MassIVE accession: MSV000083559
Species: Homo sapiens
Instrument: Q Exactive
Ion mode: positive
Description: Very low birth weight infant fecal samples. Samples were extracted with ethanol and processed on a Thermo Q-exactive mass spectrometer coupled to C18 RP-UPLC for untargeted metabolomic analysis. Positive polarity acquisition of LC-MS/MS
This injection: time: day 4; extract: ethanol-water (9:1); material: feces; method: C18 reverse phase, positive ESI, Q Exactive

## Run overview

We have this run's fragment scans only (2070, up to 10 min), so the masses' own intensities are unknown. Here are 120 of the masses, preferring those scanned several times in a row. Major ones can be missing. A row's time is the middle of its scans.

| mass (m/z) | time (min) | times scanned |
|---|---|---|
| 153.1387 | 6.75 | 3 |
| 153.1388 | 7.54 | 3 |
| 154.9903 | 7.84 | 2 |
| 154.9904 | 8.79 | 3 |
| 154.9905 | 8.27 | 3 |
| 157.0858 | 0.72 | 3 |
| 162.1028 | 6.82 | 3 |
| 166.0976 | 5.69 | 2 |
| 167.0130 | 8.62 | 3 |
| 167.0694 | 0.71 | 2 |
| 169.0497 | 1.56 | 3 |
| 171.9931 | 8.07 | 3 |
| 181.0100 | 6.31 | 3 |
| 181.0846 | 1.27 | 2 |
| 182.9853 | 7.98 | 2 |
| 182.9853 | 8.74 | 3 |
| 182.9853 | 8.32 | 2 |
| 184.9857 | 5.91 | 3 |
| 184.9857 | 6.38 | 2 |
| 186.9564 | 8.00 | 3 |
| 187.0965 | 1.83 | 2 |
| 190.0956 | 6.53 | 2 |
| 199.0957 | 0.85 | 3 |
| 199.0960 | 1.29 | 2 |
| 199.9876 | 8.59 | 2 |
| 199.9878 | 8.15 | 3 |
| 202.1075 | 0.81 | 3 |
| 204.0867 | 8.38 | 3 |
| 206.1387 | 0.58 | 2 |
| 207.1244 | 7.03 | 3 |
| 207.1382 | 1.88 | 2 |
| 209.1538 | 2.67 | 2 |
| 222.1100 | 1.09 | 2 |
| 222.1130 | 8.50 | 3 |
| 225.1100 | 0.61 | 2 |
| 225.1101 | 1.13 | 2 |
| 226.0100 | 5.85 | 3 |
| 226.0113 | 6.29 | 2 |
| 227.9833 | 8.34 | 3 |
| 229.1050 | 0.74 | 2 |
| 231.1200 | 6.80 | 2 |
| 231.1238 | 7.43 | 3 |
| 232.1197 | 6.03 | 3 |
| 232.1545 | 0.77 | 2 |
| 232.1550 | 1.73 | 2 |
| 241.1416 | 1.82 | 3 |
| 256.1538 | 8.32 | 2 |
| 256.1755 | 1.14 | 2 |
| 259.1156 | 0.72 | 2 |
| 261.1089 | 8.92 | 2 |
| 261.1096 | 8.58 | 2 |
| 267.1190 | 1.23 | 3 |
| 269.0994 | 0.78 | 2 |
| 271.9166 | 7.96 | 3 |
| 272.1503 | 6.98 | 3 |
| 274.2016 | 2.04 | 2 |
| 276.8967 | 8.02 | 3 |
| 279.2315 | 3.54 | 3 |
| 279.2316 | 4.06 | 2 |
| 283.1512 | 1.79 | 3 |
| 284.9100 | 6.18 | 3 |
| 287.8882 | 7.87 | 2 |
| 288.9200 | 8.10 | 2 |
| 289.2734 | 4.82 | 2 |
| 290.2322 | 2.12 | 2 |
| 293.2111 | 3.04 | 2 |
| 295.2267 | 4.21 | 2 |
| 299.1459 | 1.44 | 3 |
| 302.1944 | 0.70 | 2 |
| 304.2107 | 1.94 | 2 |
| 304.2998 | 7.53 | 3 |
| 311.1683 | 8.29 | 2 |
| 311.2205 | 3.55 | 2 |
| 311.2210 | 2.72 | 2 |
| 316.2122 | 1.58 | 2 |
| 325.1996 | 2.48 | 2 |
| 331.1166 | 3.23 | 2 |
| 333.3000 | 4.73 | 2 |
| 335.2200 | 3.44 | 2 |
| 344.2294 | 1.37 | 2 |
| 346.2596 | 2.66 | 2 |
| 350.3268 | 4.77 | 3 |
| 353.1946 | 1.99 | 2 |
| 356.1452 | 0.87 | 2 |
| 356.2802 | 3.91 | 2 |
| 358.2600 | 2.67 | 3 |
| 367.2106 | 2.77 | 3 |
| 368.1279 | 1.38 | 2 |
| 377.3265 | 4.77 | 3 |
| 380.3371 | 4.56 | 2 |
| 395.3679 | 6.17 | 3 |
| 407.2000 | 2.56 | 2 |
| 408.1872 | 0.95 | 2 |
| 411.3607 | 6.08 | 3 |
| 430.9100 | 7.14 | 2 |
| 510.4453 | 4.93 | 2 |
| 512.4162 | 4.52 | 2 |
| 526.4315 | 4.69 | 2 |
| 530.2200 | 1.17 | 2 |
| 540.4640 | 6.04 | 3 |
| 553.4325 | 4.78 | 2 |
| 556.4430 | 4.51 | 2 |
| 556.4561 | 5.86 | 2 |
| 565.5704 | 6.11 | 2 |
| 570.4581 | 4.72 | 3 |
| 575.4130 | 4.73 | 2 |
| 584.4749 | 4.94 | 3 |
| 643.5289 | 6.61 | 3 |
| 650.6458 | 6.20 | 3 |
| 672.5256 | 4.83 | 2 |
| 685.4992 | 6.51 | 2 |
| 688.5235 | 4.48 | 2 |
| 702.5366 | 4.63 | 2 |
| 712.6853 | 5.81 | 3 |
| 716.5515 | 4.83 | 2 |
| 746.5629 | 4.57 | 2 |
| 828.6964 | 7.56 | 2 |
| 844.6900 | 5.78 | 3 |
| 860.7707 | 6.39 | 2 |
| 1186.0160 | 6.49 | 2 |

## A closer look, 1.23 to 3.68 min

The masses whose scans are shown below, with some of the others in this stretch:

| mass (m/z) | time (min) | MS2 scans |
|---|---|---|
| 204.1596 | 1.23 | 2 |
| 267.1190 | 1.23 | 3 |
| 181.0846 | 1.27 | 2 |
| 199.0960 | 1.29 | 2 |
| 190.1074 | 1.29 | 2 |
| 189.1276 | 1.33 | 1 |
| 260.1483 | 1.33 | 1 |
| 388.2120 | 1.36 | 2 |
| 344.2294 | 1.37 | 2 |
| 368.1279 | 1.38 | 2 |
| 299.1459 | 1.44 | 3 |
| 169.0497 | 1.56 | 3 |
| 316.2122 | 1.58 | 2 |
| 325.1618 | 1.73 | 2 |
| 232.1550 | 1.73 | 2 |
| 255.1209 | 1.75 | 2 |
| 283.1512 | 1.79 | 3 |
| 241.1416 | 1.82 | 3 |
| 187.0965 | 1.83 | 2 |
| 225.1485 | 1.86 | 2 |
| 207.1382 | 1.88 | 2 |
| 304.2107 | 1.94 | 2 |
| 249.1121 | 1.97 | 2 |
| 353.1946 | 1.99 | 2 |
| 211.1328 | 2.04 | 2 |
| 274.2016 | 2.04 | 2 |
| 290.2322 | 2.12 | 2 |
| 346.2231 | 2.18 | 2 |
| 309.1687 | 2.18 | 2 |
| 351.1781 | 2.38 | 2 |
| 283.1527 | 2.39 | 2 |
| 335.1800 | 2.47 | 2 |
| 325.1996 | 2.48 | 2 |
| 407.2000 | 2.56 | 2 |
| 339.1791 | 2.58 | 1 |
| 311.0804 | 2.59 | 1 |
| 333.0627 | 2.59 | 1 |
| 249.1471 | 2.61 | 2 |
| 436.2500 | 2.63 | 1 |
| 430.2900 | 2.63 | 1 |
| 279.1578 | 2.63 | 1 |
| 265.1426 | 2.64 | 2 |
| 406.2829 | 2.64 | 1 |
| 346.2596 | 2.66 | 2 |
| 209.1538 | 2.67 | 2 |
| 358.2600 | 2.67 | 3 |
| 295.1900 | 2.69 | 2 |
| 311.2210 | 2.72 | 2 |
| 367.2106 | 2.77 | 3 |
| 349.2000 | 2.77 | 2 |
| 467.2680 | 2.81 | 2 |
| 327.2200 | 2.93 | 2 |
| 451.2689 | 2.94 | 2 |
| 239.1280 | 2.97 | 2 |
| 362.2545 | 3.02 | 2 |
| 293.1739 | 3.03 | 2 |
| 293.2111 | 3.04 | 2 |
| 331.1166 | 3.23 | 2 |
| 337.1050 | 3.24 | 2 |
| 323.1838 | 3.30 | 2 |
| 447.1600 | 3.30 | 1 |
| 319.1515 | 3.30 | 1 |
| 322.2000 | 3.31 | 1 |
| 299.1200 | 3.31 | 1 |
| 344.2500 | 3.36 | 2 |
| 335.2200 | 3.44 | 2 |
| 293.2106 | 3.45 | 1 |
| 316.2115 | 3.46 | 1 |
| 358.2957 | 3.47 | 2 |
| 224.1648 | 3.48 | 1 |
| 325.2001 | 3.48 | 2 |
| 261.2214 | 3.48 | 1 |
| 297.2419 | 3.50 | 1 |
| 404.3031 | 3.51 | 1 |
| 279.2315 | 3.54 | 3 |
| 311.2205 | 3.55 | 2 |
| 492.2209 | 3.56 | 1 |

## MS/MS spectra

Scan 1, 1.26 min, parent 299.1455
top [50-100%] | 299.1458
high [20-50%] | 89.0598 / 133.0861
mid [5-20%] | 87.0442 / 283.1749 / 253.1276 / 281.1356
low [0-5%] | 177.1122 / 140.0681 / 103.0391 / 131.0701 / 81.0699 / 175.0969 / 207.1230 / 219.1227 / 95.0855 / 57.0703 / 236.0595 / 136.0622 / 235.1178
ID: Ion formula probably C13H24NaO6+. A better scan would help confirm this. Estimated probability 0.69.
Fragment ions:
299.1458 C13H24NaO6+ (precursor)
281.1356 C13H22NaO5+ (H2O lost)
219.1227 C10H19O5+ (C3H5NaO lost)
207.1230 C9H19O5+ (C4H5NaO lost)
177.1122 C8H17O4+
175.0969 C8H15O4+
133.0861 C6H13O3+
131.0701 C6H11O3+
103.0391 C4H7O3+
95.0855 C7H11+
89.0598 C4H9O2+
87.0442 C4H7O2+
81.0699 C6H9+
57.0703 C4H9+

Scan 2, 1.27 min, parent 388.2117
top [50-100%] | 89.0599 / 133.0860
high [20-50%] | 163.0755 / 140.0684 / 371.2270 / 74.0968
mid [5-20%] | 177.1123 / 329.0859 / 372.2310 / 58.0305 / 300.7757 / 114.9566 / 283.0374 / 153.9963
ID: Ion formula probably C22H30NO5+. Estimated probability 0.64.
Fragment ions:
163.0755 C10H11O2+
74.0968 C4H12N+

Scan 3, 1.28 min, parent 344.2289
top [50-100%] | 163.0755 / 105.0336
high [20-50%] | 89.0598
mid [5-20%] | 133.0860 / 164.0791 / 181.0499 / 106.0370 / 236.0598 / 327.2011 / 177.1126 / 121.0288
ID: [M+NH4]+ of C14H30O8, probably heptaethylene glycol, OCCOCCOCCOCCOCCOCCOCCO. Estimated probability 0.88. Likely class: Organooxygen compounds.
Fragment ions:
327.2011 C14H31O8+ (NH3 lost)
177.1126 C8H17O4+ from *CCOCCOCCOCCO
163.0755 C10H11O2+
133.0860 C6H13O3+ from *CCOCCOCCO
121.0288 C7H5O2+
105.0336 C7H5O+
89.0598 C4H9O2+ from *CCOCCO
Ranked candidates for C14H30O8 [M+NH4]+:
heptaethylene glycol, OCCOCCOCCOCCOCCOCCOCCO (88%)
something else (12%)

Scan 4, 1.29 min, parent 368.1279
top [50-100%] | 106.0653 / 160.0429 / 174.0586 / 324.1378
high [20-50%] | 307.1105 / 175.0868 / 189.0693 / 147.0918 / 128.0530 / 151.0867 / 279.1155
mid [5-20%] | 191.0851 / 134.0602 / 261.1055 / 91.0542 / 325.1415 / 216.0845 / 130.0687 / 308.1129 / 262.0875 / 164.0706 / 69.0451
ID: [M+H]+ of C16H21N3O5S; a weak lead is CC1(C)SC(C(NC(=O)C(N)c2ccccc2)C(=O)O)NC1C(=O)O or something close to it. Estimated probability 0.60. Likely class: Carboxylic acids and derivatives.
Fragment ions:
324.1378 C15H22N3O3S+ (CO2 lost)
307.1105 C15H19N2O3S+ (CH3NO2 lost)
279.1155 C14H19N2O2S+ (C2H3NO3 lost)
261.1055 C14H17N2OS+
216.0845 C13H14NS+
175.0868 C10H11N2O+
174.0586 C7H12NO2S+
164.0706 C9H10NO2+
160.0429 C6H10NO2S+
151.0867 C8H11N2O+
147.0918 C9H11N2+
134.0602 C8H8NO+
130.0687 C6H12NS+
128.0530 C6H10NS+
106.0653 C7H8N+
91.0542 C7H7+
69.0451 C3H5N2+

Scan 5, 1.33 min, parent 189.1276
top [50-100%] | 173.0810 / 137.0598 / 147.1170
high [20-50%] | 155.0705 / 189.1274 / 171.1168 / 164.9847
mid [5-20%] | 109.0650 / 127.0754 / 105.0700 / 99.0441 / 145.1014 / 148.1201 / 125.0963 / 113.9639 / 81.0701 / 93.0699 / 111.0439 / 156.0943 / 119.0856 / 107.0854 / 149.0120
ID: Ion formula probably C13H17O+. Some main peaks are unassigned, so the spectrum may be mixed.

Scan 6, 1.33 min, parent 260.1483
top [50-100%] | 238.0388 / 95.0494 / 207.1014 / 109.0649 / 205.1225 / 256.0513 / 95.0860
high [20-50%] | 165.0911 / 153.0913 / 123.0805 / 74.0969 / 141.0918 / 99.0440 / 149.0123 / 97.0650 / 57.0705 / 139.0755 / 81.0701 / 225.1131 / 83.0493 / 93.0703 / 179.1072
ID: Ion C12H22NO5+, likely [M+H]+ of C12H21NO5; structure open. Estimated probability 0.80. Likely class: Carboxylic acids and derivatives. A better scan would help confirm this.
Fragment ions:
225.1131 C12H17O4+ (H2O + NH3 lost)
207.1014 C12H15O3+ (2 H2O + NH3 lost)
179.1072 C11H15O2+
165.0911 C10H13O2+
153.0913 C9H13O2+
141.0918 C8H13O2+
139.0755 C8H11O2+
123.0805 C8H11O+
109.0649 C7H9O+
99.0440 C5H7O2+
97.0650 C6H9O+
95.0860 C7H11+
95.0494 C6H7O+
93.0703 C7H9+
83.0493 C5H7O+
81.0701 C6H9+
74.0969 C4H12N+
57.0705 C4H9+

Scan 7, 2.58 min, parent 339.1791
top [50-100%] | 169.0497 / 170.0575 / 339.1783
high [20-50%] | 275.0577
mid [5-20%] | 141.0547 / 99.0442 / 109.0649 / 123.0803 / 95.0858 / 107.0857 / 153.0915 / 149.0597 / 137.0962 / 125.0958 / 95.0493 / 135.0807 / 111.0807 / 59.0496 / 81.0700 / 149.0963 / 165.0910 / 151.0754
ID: Ion C18H27O6+, likely [M+H]+ of C18H26O6; structure open. Estimated probability 0.81.
Fragment ions:
339.1783 C18H27O6+ (precursor)
170.0575 C8H10O4+•
169.0497 C8H9O4+
165.0910 C10H13O2+
153.0915 C9H13O2+
151.0754 C9H11O2+
149.0963 C10H13O+
149.0597 C9H9O2+
141.0547 C7H9O3+
137.0962 C9H13O+
135.0807 C9H11O+
125.0958 C8H13O+
123.0803 C8H11O+
111.0807 C7H11O+
109.0649 C7H9O+
107.0857 C8H11+
99.0442 C5H7O2+
95.0858 C7H11+
95.0493 C6H7O+
81.0700 C6H9+
59.0496 C3H7O+

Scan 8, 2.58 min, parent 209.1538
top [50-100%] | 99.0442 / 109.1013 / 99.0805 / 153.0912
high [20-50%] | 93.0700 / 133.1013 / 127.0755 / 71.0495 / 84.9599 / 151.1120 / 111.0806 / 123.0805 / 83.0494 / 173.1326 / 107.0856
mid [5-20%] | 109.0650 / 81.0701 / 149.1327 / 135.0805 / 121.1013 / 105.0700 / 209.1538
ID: Ion C13H21O2+, likely [M+H]+ of C13H20O2; structure open. Estimated probability 0.82.
Fragment ions:
209.1538 C13H21O2+ (precursor)
173.1326 C13H17+ (2 H2O lost)
153.0912 C9H13O2+ (C4H8 lost)
151.1120 C10H15O+ (C3H6O lost)
149.1327 C11H17+ (C2H4O2 lost)
135.0805 C9H11O+ (C4H10O lost)
133.1013 C10H13+ (C3H8O2 lost)
127.0755 C7H11O2+ (C6H10 lost)
123.0805 C8H11O+ (C5H10O lost)
121.1013 C9H13+ (C4H8O2 lost)
111.0806 C7H11O+ (C6H10O lost)
109.1013 C8H13+
109.0650 C7H9O+
107.0856 C8H11+
105.0700 C8H9+
99.0805 C6H11O+
99.0442 C5H7O2+
93.0700 C7H9+
83.0494 C5H7O+
81.0701 C6H9+
71.0495 C4H7O+

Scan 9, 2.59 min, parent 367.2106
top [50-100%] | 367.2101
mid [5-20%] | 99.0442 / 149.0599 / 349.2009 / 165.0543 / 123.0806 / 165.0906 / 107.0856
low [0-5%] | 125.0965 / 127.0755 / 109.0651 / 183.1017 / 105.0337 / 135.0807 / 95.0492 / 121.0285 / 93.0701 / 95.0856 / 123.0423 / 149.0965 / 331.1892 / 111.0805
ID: Ion C20H31O6+, likely [M+H]+ of C20H30O6; structure open. Estimated probability 0.81.
Fragment ions:
367.2101 C20H31O6+ (precursor)
349.2009 C20H29O5+ (H2O lost)
331.1892 C20H27O4+ (2 H2O lost)
183.1017 C10H15O3+
165.0906 C10H13O2+
165.0543 C9H9O3+
149.0965 C10H13O+
149.0599 C9H9O2+
135.0807 C9H11O+
127.0755 C7H11O2+
125.0965 C8H13O+
123.0806 C8H11O+
121.0285 C7H5O2+
111.0805 C7H11O+
109.0651 C7H9O+
107.0856 C8H11+
105.0337 C7H5O+
99.0442 C5H7O2+
95.0856 C7H11+
95.0492 C6H7O+
93.0701 C7H9+

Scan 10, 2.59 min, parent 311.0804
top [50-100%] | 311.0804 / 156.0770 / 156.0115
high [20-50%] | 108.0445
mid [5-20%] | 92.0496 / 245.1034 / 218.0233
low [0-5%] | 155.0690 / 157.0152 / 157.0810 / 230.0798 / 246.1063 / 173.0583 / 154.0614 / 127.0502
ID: [M+H]+, C12H14N4O4S, COc1cc(NS(=O)(=O)c2ccc(N)cc2)nc(OC)n1, Sulfadimethoxine [level 2] The isomer Sulfadoxine (COc1ncnc(NS(=O)(=O)c2ccc(N)cc2)c1OC) fits about as well. Class: Benzenoids / Benzene and substituted derivatives.
Fragment ions:
311.0804 C12H15N4O4S+ (precursor)
245.1034 C12H13N4O2+ (H2O2S lost)
218.0233 C6H8N3O4S+ (C6H7N lost)
156.0770 C6H10N3O2+
156.0115 C6H6NO2S+
154.0614 C6H8N3O2+
127.0502 C5H7N2O2+
108.0445 C6H6NO+
92.0496 C6H6N+

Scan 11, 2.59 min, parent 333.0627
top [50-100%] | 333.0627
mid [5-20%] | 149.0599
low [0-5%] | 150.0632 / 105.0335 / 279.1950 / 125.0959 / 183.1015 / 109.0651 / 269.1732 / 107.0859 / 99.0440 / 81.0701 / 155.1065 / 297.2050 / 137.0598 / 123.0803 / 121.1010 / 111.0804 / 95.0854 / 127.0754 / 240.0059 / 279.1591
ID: Comes out with scan 10, and the two masses fit one molecule, C12H14N4O4S, as [M+H]+ there and [M+Na]+ here. Tentatively Sulfadimethoxine, COc1cc(NS(=O)(=O)c2ccc(N)cc2)nc(OC)n1 (C12H14N4O4S, [M+Na]+). This ion alone may not settle the call. Estimated probability 0.62.
Fragment ions:
333.0627 C12H14N4NaO4S+ (precursor)
149.0599 C9H9O2+
125.0959 C8H13O+
109.0651 C7H9O+
107.0859 C8H11+
105.0335 C7H5O+
99.0440 C5H7O2+
81.0701 C6H9+

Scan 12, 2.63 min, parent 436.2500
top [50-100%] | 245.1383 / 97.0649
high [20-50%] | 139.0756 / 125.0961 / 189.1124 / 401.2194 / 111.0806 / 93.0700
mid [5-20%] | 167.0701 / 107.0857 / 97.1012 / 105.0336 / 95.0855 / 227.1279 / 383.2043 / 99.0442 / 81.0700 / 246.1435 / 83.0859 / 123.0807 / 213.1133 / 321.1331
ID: Ion formula C24H38NO4S+; adduct and structure open. Estimated probability 0.93. Likely class: Steroids and steroid derivatives. A better scan would help confirm this.
Fragment ions:
383.2043 C24H31O2S+ (2 H2O + NH3 lost)
227.1279 C12H19O4+
213.1133 C11H17O4+
189.1124 C9H17O4+
167.0701 C9H11O3+
139.0756 C8H11O2+
125.0961 C8H13O+
123.0807 C8H11O+
111.0806 C7H11O+
107.0857 C8H11+
105.0336 C7H5O+
99.0442 C5H7O2+
97.1012 C7H13+
97.0649 C6H9O+
95.0855 C7H11+
93.0700 C7H9+
83.0859 C6H11+
81.0700 C6H9+

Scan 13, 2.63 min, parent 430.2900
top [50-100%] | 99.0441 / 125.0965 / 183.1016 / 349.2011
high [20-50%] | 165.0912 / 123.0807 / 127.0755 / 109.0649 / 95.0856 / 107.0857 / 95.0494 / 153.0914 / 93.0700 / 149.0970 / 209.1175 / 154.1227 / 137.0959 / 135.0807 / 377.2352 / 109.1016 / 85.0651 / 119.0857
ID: Low-mass fragments fit 149.0970 C10H13O+, 119.0857 C9H11+, 109.1016 C8H13+, 107.0857 C8H11+, 95.0856 C7H11+, 93.0700 C7H9+. No confident formula. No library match.

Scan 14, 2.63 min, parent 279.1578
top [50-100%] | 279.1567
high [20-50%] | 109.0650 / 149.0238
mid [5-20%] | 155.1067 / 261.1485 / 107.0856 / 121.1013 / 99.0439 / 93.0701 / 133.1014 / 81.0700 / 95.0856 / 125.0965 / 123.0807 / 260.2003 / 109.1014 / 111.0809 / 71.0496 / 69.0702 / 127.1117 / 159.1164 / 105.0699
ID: Mass differences fit H2O to 261.1485. Candidate ion formulas, none certain: C16H23O4+, score 0.76. If C16H23O4+: assigned ions: 261.1485 C16H21O3+, 159.1164 C12H15+, 155.1067 C9H15O2+, 149.0238 C8H5O3+, 133.1014 C10H13+, 127.1117 C8H15O+, 125.0965 C8H13O+, 123.0807 C8H11O+, 121.1013 C9H13+, 111.0809 C7H11O+, 109.1014 C8H13+, 109.0650 C7H9O+, 107.0856 C8H11+, 105.0699 C8H9+, 99.0439 C5H7O2+, 95.0856 C7H11+, 93.0701 C7H9+, 81.0700 C6H9+, 71.0496 C4H7O+, 69.0702 C5H9+. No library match. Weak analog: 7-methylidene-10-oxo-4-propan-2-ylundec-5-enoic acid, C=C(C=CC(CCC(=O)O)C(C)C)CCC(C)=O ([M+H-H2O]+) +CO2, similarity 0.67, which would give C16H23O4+.

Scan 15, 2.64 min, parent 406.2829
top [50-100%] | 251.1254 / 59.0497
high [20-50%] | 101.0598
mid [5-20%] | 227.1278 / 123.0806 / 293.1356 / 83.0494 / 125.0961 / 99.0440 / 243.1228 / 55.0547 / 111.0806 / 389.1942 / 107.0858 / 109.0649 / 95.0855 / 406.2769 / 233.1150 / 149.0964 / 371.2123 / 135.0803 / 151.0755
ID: Ion formula probably C20H40NO7+. A better scan would help confirm this. Estimated probability 0.63.
Fragment ions:
406.2769 C20H40NO7+ (precursor)
151.0755 C9H11O2+
149.0964 C10H13O+
135.0803 C9H11O+
125.0961 C8H13O+
123.0806 C8H11O+
111.0806 C7H11O+
109.0649 C7H9O+
107.0858 C8H11+
101.0598 C5H9O2+
99.0440 C5H7O2+
95.0855 C7H11+
83.0494 C5H7O+
59.0497 C3H7O+
55.0547 C4H7+

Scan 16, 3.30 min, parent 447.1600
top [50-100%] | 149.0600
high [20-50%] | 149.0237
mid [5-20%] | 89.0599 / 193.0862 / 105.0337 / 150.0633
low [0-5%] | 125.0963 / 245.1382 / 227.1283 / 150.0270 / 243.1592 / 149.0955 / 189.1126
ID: Low-mass fragments fit 89.0599 C4H9O2+. Often a marker: 89.0599 (polyethylene glycol unit); isomers are possible. Candidate ion formulas, none certain: C18H27N2O11+, score 0.19. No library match.

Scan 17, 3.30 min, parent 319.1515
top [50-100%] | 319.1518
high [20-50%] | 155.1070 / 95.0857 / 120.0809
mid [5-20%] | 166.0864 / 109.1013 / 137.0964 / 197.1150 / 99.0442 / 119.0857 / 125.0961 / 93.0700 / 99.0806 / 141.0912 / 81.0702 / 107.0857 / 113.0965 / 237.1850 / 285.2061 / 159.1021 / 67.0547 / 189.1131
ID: Low-mass fragments fit 159.1021 C8H15O3+, 120.0809 C8H10N+, 119.0857 C9H11+, 113.0965 C7H13O+, 109.1013 C8H13+, 107.0857 C8H11+, 95.0857 C7H11+, 93.0700 C7H9+, 81.0702 C6H9+, 67.0547 C5H7+. Often a marker: 120.0809 (phenylalanine immonium); isomers are possible. No confident formula. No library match.

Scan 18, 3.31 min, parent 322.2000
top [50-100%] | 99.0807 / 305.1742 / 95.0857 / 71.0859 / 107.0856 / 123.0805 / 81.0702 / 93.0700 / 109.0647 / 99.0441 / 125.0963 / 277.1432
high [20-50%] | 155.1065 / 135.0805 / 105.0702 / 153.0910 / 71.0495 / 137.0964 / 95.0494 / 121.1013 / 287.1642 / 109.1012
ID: Mass differences fit NH3 to 305.1742, H2O + NH3 to 287.1642, C2H7N to 277.1432. Candidate ion formulas, none certain: C18H28NO4+, score 0.76. The first would be C18H24O4 as [M+NH4]+. If C18H28NO4+: fragment formulas: 305.1742 C18H25O4+, 287.1642 C18H23O3+, 277.1432 C16H21O4+, 155.1065 C9H15O2+, 153.0910 C9H13O2+, 137.0964 C9H13O+, 135.0805 C9H11O+, 125.0963 C8H13O+, 123.0805 C8H11O+, 121.1013 C9H13+, 109.1012 C8H13+, 109.0647 C7H9O+, 107.0856 C8H11+, 105.0702 C8H9+, 99.0807 C6H11O+, 99.0441 C5H7O2+, 95.0857 C7H11+, 95.0494 C6H7O+, 93.0700 C7H9+, 81.0702 C6H9+, 71.0859 C5H11+, 71.0495 C4H7O+. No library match.

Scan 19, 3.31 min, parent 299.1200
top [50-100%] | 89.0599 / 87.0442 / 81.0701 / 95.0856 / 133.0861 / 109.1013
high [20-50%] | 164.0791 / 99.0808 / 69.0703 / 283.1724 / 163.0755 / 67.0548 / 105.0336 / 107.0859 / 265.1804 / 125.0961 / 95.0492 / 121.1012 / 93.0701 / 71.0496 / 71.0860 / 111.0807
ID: Low-mass fragments fit 121.1012 C9H13+, 109.1013 C8H13+, 107.0859 C8H11+, 99.0808 C6H11O+, 95.0856 C7H11+, 93.0701 C7H9+, 89.0599 C4H9O2+, 87.0442 C4H7O2+, 81.0701 C6H9+, 71.0860 C5H11+, 71.0496 C4H7O+, 69.0703 C5H9+, 67.0548 C5H7+. Often a marker: 89.0599 (polyethylene glycol unit); isomers are possible. No confident formula. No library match.

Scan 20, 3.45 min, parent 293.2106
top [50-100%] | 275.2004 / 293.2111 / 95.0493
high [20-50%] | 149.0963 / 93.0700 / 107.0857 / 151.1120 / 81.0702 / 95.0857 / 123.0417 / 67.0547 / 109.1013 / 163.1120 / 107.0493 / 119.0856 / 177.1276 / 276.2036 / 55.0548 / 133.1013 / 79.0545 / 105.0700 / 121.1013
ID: Ion formula C18H29O3+; adduct and structure open. Estimated probability 1.00. Likely class: Fatty Acyls.
Fragment ions:
293.2111 C18H29O3+ (precursor)
275.2004 C18H27O2+ (H2O lost)
177.1276 C12H17O+
163.1120 C11H15O+
151.1120 C10H15O+
149.0963 C10H13O+
133.1013 C10H13+
121.1013 C9H13+
119.0856 C9H11+
109.1013 C8H13+
107.0857 C8H11+
107.0493 C7H7O+
105.0700 C8H9+
95.0857 C7H11+
95.0493 C6H7O+
93.0700 C7H9+
81.0702 C6H9+
79.0545 C6H7+
67.0547 C5H7+
55.0548 C4H7+

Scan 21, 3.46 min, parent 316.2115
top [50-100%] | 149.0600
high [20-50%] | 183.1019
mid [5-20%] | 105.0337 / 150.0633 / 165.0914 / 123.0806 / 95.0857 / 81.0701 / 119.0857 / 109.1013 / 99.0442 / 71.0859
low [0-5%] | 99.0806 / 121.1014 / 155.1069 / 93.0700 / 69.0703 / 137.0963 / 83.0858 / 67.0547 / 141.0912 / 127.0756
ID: Ion C16H30NO5+, likely [M+NH4]+ of C16H26O5; structure open. Estimated probability 0.93.
Fragment ions:
183.1019 C10H15O3+
165.0914 C10H13O2+
155.1069 C9H15O2+
149.0600 C9H9O2+
123.0806 C8H11O+
121.1014 C9H13+
119.0857 C9H11+
109.1013 C8H13+
105.0337 C7H5O+
99.0806 C6H11O+
99.0442 C5H7O2+
95.0857 C7H11+
93.0700 C7H9+
81.0701 C6H9+
71.0859 C5H11+
69.0703 C5H9+

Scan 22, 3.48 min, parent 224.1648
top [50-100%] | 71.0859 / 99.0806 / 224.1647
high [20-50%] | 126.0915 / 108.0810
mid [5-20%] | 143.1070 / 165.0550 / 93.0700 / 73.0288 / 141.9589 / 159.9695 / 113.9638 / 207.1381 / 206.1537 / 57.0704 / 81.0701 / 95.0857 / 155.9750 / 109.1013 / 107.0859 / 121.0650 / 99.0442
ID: Ion formula C13H22NO2+; adduct and structure open. Estimated probability 0.97.
Fragment ions:
224.1647 C13H22NO2+ (precursor)
207.1381 C13H19O2+ (NH3 lost)
206.1537 C13H20NO+ (H2O lost)
143.1070 C8H15O2+ (C5H7N lost)
126.0915 C7H12NO+ (C6H10O lost)
121.0650 C8H9O+
109.1013 C8H13+
108.0810 C7H10N+
107.0859 C8H11+
99.0806 C6H11O+
99.0442 C5H7O2+
95.0857 C7H11+
93.0700 C7H9+
81.0701 C6H9+
73.0288 C3H5O2+
71.0859 C5H11+
57.0704 C4H9+

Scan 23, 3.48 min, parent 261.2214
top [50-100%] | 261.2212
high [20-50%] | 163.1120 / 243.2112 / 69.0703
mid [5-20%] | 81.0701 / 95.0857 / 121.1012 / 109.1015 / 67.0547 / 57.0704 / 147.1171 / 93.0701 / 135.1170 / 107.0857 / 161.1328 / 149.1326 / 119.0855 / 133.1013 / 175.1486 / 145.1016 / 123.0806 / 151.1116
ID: Ion formula C18H29O+; adduct and structure open. Estimated probability 1.00.
Fragment ions:
261.2212 C18H29O+ (precursor)
243.2112 C18H27+ (H2O lost)
175.1486 C13H19+ (C5H10O lost)
163.1120 C11H15O+ (C7H14 lost)
161.1328 C12H17+
151.1116 C10H15O+
149.1326 C11H17+
147.1171 C11H15+
145.1016 C11H13+
135.1170 C10H15+
133.1013 C10H13+
123.0806 C8H11O+
121.1012 C9H13+
119.0855 C9H11+
109.1015 C8H13+
107.0857 C8H11+
95.0857 C7H11+
93.0701 C7H9+
81.0701 C6H9+
69.0703 C5H9+
67.0547 C5H7+
57.0704 C4H9+

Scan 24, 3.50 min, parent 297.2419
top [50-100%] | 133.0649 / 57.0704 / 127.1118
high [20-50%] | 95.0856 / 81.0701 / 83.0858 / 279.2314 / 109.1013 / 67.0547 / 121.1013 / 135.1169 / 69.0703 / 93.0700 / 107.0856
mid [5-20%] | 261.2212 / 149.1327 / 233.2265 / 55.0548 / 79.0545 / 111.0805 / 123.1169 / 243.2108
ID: Ion formula C18H33O3+; adduct and structure open. Estimated probability 1.00.
Fragment ions:
279.2314 C18H31O2+ (H2O lost)
261.2212 C18H29O+ (2 H2O lost)
243.2108 C18H27+ (3 H2O lost)
233.2265 C17H29+ (CH2O2 + H2O lost)
149.1327 C11H17+
135.1169 C10H15+
133.0649 C9H9O+
127.1118 C8H15O+
123.1169 C9H15+
121.1013 C9H13+
111.0805 C7H11O+
109.1013 C8H13+
107.0856 C8H11+
95.0856 C7H11+
93.0700 C7H9+
83.0858 C6H11+
81.0701 C6H9+
79.0545 C6H7+
69.0703 C5H9+
67.0547 C5H7+
57.0704 C4H9+
55.0548 C4H7+

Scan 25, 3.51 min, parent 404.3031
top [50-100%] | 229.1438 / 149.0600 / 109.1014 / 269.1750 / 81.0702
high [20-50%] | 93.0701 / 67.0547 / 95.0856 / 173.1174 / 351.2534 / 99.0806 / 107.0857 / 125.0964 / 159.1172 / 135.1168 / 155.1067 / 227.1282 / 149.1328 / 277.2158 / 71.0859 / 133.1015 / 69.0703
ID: Ion C21H42NO6+, likely [M+NH4]+ of C21H38O6; structure open. Estimated probability 0.95.
Fragment ions:
351.2534 C21H35O4+ (2 H2O + NH3 lost)
277.2158 C18H29O2+
229.1438 C12H21O4+
173.1174 C9H17O3+
159.1172 C12H15+
155.1067 C9H15O2+
149.1328 C11H17+
149.0600 C9H9O2+
135.1168 C10H15+
133.1015 C10H13+
125.0964 C8H13O+
109.1014 C8H13+
107.0857 C8H11+
99.0806 C6H11O+
95.0856 C7H11+
93.0701 C7H9+
81.0702 C6H9+
71.0859 C5H11+
69.0703 C5H9+
67.0547 C5H7+

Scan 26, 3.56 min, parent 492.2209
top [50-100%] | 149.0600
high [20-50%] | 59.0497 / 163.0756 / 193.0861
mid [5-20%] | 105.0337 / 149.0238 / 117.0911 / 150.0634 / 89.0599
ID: Ion C25H34NO9+, likely [M+NH4]+ of C25H30O9; structure open. Estimated probability 0.98. Likely class: Benzene and substituted derivatives.
Fragment ions:
193.0861 C11H13O3+
163.0756 C10H11O2+
149.0600 C9H9O2+
149.0238 C8H5O3+
117.0911 C6H13O2+
105.0337 C7H5O+
89.0599 C4H9O2+
59.0497 C3H7O+

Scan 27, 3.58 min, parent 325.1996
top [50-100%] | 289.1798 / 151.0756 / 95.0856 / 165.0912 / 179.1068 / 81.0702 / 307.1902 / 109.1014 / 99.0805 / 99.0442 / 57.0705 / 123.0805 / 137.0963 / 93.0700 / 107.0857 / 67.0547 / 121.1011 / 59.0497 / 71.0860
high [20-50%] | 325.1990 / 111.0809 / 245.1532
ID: Ion formula C18H29O5+; adduct and structure open. Estimated probability 0.93.
Fragment ions:
325.1990 C18H29O5+ (precursor)
307.1902 C18H27O4+ (H2O lost)
289.1798 C18H25O3+ (2 H2O lost)
245.1532 C16H21O2+
179.1068 C11H15O2+
165.0912 C10H13O2+
151.0756 C9H11O2+
137.0963 C9H13O+
123.0805 C8H11O+
121.1011 C9H13+
111.0809 C7H11O+
109.1014 C8H13+
107.0857 C8H11+
99.0805 C6H11O+
99.0442 C5H7O2+
95.0856 C7H11+
93.0700 C7H9+
81.0702 C6H9+
71.0860 C5H11+
67.0547 C5H7+
59.0497 C3H7O+
57.0705 C4H9+

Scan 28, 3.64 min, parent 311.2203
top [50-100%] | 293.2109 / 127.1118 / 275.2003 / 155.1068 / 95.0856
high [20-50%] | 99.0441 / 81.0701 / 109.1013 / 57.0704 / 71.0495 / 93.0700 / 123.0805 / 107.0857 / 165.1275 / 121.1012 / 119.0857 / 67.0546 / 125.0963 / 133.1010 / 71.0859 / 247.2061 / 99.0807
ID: Level 3: related to the [M+H-H2O]+ ion of 8-hydroxy-8-(3-octyloxiran-2-yl)octanoic acid, CCCCCCCCC1OC1C(O)CCCCCCC(=O)O, with +O -H2 (+13.9793 Da). That gives C18H31O4+. The formula is firmer than the structure.
Fragment ions:
293.2109 C18H29O3+ (H2O lost)
275.2003 C18H27O2+ (2 H2O lost)
247.2061 C17H27O+ (CH2O2 + H2O lost)
165.1275 C11H17O+
155.1068 C9H15O2+
125.0963 C8H13O+
123.0805 C8H11O+
121.1012 C9H13+
119.0857 C9H11+
109.1013 C8H13+
107.0857 C8H11+
99.0807 C6H11O+
99.0441 C5H7O2+
95.0856 C7H11+
93.0700 C7H9+
81.0701 C6H9+
71.0859 C5H11+
71.0495 C4H7O+
67.0546 C5H7+
57.0704 C4H9+

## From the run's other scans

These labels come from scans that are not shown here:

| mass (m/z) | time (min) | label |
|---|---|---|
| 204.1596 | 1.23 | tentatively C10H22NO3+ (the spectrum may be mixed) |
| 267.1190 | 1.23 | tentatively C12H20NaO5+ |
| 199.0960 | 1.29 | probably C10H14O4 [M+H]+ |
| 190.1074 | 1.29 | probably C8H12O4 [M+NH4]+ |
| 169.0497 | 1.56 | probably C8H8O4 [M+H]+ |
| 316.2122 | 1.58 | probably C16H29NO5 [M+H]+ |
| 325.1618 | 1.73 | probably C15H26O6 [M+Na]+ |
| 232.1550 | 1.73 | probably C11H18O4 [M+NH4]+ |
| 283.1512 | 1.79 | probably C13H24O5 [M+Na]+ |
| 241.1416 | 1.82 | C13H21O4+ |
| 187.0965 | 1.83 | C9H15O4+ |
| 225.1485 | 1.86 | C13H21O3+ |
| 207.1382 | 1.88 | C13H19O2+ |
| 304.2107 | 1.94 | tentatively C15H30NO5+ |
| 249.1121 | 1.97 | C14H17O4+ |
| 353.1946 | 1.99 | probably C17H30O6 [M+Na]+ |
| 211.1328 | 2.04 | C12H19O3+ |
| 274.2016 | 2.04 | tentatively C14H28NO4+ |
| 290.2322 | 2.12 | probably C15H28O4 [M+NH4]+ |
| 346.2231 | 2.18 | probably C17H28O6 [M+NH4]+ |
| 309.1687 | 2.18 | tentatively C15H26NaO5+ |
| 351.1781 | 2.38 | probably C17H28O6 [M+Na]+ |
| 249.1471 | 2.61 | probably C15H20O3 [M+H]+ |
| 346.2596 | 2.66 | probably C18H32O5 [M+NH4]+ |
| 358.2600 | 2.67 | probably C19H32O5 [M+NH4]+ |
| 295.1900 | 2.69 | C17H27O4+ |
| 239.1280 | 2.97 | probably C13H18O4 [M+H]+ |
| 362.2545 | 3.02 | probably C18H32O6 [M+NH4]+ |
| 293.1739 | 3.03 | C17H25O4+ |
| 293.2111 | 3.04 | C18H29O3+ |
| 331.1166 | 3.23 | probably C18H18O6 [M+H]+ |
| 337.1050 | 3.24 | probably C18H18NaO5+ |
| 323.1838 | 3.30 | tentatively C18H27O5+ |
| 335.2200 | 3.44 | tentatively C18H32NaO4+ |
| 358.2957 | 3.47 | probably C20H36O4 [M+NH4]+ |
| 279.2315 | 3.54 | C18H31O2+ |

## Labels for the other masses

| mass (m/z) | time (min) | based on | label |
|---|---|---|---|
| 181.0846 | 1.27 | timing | probably [M+H-H2O]+ of the molecule that gives 199.0960 (C10H14O4) |
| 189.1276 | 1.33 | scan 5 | tentatively C13H17O+ (the spectrum may be mixed) |
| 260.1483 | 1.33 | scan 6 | probably C12H21NO5 [M+H]+ |
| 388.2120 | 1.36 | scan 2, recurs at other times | tentatively C22H30NO5+ (perhaps background, or a peak's tail) |
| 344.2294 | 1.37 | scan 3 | likely heptaethylene glycol, C14H30O8 [M+NH4]+, usually a lab contaminant |
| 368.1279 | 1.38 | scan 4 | tentatively CC1(C)SC(C(NC(=O)C(N)c2ccccc2)C(=O)O)NC1C(=O)O or an isomer, C16H21N3O5S [M+H]+ |
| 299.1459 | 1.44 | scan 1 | tentatively C13H24NaO6+ |
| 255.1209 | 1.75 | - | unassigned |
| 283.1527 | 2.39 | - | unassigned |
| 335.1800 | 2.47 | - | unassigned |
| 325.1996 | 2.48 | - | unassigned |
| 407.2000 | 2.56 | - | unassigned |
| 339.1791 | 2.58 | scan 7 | probably C18H26O6 [M+H]+ |
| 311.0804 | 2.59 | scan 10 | putatively Sulfadimethoxine or an isomer, C12H14N4O4S [M+H]+, often an added standard |
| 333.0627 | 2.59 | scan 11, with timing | probably [M+Na]+ of the molecule that gives 311.0804 (putatively Sulfadimethoxine or an isomer), often an added standard |
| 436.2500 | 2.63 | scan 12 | probably C24H38NO4S+ |
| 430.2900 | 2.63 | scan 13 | unassigned |
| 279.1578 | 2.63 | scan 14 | unassigned |
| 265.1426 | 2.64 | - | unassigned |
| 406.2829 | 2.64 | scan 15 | tentatively C20H40NO7+ |
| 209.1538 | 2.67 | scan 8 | probably C13H20O2 [M+H]+ |
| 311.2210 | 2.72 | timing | probably [M+H-H2O]+ of the molecule that gives 346.2596 (C18H32O5) |
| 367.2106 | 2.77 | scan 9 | probably C20H30O6 [M+H]+ |
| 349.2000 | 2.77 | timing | probably [M+H-H2O]+ of the molecule that gives 367.2106 (C20H30O6) |
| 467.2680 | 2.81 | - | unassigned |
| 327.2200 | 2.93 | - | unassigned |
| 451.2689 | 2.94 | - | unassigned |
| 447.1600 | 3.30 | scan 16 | unassigned |
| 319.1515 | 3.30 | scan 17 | unassigned |
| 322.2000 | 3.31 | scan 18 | unassigned |
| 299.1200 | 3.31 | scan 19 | unassigned |
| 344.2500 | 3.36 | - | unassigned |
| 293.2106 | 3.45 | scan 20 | C18H29O3+ |
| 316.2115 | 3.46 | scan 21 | probably C16H26O5 [M+NH4]+ |
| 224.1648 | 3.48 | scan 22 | C13H22NO2+ |
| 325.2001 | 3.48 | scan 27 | C18H29O5+ |
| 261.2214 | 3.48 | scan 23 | C18H29O+ |
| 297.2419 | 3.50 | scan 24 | C18H33O3+ |
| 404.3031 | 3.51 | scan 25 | probably C21H38O6 [M+NH4]+ |
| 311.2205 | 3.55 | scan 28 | C18H31O4+ |
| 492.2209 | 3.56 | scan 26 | probably C25H30O9 [M+NH4]+ |

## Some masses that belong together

- At 1.29 min, 2 masses probably come from one molecule, C10H14O4: 199.0960 [M+H]+ and 181.0846 [M+H-H2O]+.
- At 2.59 min, 2 masses probably come from one molecule, putatively Sulfadimethoxine or an isomer (C12H14N4O4S), often an added standard: 311.0804 [M+H]+ and 333.0627 [M+Na]+.
- At 2.66 min, 2 masses probably come from one molecule, C18H32O5: 346.2596 [M+NH4]+ and 311.2210 [M+H-H2O]+.
- At 2.77 min, 2 masses probably come from one molecule, C20H30O6: 367.2106 [M+H]+ and 349.2000 [M+H-H2O]+.